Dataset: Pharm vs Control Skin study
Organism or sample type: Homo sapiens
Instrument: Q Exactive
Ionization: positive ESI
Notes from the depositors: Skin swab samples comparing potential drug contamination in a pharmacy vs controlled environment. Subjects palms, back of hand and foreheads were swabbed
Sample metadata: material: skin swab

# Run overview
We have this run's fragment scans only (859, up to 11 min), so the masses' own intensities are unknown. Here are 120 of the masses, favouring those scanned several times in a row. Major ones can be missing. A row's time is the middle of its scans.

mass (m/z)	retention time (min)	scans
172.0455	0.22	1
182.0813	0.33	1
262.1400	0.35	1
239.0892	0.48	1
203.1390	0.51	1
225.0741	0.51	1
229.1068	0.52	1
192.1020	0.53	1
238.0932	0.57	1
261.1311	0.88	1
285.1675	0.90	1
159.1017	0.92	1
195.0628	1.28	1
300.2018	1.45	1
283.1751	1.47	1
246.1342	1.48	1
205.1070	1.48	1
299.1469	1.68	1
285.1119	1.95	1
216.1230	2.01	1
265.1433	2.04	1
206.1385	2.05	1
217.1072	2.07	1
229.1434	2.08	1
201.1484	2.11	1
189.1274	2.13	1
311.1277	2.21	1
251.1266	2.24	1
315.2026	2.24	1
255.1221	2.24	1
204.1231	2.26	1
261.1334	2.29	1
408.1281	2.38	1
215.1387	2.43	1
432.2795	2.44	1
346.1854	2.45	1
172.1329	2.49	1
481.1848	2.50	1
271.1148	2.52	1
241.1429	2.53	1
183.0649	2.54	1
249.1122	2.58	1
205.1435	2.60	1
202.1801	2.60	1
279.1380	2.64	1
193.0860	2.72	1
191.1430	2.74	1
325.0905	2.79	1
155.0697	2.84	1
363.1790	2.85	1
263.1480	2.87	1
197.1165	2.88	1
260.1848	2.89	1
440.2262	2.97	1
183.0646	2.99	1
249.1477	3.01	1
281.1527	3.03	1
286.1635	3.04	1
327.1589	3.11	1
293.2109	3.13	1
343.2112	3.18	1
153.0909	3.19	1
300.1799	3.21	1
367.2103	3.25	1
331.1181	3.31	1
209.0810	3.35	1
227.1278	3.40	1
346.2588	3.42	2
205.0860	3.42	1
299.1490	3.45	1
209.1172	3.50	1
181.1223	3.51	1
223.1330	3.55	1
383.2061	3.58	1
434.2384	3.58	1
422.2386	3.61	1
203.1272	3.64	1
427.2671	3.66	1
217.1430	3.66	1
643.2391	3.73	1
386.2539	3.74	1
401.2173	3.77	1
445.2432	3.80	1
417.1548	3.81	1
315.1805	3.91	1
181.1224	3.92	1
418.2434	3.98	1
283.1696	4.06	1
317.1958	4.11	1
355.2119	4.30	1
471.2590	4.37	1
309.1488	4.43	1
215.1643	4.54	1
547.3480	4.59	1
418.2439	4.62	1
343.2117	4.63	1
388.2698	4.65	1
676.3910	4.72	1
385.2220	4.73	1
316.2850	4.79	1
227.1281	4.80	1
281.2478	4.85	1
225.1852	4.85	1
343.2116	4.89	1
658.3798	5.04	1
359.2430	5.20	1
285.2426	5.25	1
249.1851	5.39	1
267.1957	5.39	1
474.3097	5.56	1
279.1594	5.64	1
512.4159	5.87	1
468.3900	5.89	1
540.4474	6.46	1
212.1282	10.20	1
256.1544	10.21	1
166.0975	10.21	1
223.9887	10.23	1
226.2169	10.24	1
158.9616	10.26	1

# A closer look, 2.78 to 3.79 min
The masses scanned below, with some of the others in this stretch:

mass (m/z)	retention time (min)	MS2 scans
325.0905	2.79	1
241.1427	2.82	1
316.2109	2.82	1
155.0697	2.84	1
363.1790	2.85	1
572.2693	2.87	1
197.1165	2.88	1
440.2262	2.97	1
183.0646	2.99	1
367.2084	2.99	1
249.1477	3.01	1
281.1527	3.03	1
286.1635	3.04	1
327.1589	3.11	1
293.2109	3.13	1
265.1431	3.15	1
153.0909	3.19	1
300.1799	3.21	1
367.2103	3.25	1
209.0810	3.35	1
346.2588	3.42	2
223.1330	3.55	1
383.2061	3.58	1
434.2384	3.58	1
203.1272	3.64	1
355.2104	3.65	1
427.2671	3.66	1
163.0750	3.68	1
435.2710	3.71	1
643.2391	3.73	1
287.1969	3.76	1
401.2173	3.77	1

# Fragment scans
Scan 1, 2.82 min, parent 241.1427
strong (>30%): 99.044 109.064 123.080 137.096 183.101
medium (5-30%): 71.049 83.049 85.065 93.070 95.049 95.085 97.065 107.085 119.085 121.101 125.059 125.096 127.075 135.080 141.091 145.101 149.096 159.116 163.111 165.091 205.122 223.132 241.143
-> Precursor loses H2O to 223.132, 2 H2O to 205.122, C6H10O4 to 95.085. Small ions: 121.101 C9H13+, 119.085 C9H11+, 107.085 C8H11+, 95.085 C7H11+, 71.049 C4H7O+.

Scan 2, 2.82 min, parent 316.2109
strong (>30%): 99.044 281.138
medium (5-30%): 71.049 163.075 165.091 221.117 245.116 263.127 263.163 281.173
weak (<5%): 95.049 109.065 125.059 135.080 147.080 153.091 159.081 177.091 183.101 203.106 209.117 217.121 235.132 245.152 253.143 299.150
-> Precursor loses H2O + NH3 to 281.173. Ion C16H30NO5+, likely [M+NH4]+ of C16H26O5; structure open. Estimated probability 0.80.

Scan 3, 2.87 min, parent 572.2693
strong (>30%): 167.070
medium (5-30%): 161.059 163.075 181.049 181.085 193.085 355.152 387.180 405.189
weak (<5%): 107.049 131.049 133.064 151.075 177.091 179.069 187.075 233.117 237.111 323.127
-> [M+NH4]+ of C27H38O12; a weak lead is Ssioriside, COc1cc(CC(CO)C(COC2OCC(O)C(O)C2O)Cc2cc(OC)c(O)c(OC)c2)cc(OC)c1O or something close to it. Estimated probability 0.69.

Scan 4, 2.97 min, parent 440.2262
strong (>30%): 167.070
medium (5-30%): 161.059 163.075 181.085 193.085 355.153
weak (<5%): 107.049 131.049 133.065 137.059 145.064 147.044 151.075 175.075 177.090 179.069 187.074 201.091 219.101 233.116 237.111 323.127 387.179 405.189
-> Tentatively 5,5'-Dimethoxysecoisolariciresinol, COc1cc(CC(CO)C(CO)Cc2cc(OC)c(O)c(OC)c2)cc(OC)c1O (C22H30O8, [M+NH4]+). Estimated probability 0.54.
Ranked candidates for C22H30O8 [M+NH4]+:
5,5'-Dimethoxysecoisolariciresinol, COc1cc(CC(CO)C(CO)Cc2cc(OC)c(O)c(OC)c2)cc(OC)c1O: 0.54
other: 0.46

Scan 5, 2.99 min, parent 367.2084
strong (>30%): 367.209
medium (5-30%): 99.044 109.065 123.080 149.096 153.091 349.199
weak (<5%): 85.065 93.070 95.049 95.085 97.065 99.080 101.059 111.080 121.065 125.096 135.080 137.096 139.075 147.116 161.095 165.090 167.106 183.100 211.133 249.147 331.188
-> Precursor loses H2O to 349.199, 2 H2O to 331.188. Fragments: 349.199 C18H30NaO5+, 153.091 C9H13O2+, 109.065 C7H9O+, 99.044 C5H7O2+. Ion formula probably C18H32NaO6+. Estimated probability 0.77.

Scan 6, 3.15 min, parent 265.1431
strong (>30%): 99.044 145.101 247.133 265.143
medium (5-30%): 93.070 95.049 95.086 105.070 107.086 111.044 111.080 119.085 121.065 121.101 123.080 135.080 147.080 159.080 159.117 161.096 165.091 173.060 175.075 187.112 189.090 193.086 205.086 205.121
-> Precursor loses H2O to 247.133, C2H4O2 to 205.121, C6H10O4 to 119.085. The ion is C15H21O4+. A better scan would help confirm this. Estimated probability 0.98.

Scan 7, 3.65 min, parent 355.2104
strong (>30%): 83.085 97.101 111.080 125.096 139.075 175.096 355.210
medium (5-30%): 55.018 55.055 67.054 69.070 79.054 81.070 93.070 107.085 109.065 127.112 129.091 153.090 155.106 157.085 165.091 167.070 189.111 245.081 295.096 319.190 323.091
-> Precursor loses 2 H2O to 319.190. Ion formula probably C19H31O6+. Estimated probability 0.88.

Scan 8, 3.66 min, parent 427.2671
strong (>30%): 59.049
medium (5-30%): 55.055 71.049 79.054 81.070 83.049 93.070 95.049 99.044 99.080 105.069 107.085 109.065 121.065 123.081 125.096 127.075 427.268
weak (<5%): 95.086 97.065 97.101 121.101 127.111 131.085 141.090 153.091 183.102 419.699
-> Small ions: 109.065 C7H9O+, 107.085 C8H11+, 83.049 C5H7O+, 81.070 C6H9+, 59.049 C3H7O+. Tentative formulas, best first: C21H40NaO7+ 0.20.

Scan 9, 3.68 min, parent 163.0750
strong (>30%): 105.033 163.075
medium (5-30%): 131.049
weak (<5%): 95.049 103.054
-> Precursor loses CH4O to 131.049. Fragment formulas: 131.049 C9H7O+, 105.033 C7H5O+, 103.054 C8H7+. Ion C10H11O2+, likely [M+H]+ of C10H10O2; structure open. Estimated probability 0.88.
Ranked candidates for C10H10O2 [M+H]+:
Benzoylacetone, CC(=O)CC(=O)c1ccccc1: 0.18
Allyl benzoate, C=CCOC(=O)c1ccccc1: 0.15
other: 0.67

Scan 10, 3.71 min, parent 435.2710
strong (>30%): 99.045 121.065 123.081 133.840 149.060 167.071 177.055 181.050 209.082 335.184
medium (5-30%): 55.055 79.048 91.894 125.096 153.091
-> Small ions: 167.071 C9H11O3+, 125.096 C8H13O+, 121.065 C8H9O+, 99.045 C5H7O2+, 55.055 C4H7+.

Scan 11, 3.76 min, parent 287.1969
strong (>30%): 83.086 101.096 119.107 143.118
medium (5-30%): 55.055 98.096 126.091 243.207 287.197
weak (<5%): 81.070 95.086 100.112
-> Precursor loses CO2 to 243.207. Ion C14H27N2O4+, likely [M+H]+ of C14H26N2O4; structure open. Estimated probability 0.70.

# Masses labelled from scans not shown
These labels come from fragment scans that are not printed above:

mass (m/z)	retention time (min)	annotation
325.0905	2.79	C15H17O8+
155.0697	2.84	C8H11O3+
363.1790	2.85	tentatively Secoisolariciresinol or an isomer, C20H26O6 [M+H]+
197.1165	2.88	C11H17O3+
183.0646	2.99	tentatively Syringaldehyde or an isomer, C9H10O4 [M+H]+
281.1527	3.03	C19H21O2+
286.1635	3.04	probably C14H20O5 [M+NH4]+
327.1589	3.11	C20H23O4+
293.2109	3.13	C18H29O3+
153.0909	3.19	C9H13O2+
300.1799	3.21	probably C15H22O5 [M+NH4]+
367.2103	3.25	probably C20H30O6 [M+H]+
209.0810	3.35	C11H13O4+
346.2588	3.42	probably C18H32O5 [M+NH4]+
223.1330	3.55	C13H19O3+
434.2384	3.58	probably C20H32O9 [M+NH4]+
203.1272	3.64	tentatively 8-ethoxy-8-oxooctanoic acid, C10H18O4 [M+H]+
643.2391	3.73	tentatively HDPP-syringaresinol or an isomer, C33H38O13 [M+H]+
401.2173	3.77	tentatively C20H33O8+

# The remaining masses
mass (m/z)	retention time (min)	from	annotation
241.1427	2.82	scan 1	no label
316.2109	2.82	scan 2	probably C16H26O5 [M+NH4]+
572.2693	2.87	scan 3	tentatively Ssioriside or an isomer, C27H38O12 [M+NH4]+
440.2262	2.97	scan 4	tentatively 5,5'-Dimethoxysecoisolariciresinol, C22H30O8 [M+NH4]+
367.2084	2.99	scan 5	tentatively C18H32NaO6+
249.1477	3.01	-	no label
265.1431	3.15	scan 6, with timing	probably [M+H-H2O]+ of the molecule that gives 300.1799 (C15H22O5)
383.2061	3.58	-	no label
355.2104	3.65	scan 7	tentatively C19H31O6+
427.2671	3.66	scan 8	no label
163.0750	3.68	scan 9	probably C10H10O2 [M+H]+
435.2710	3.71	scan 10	no label
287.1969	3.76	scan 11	probably C14H26N2O4 [M+H]+

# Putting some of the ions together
- At 3.21 min, 2 masses probably come from one molecule, C15H22O5: 300.1799 [M+NH4]+ and 265.1431 [M+H-H2O]+.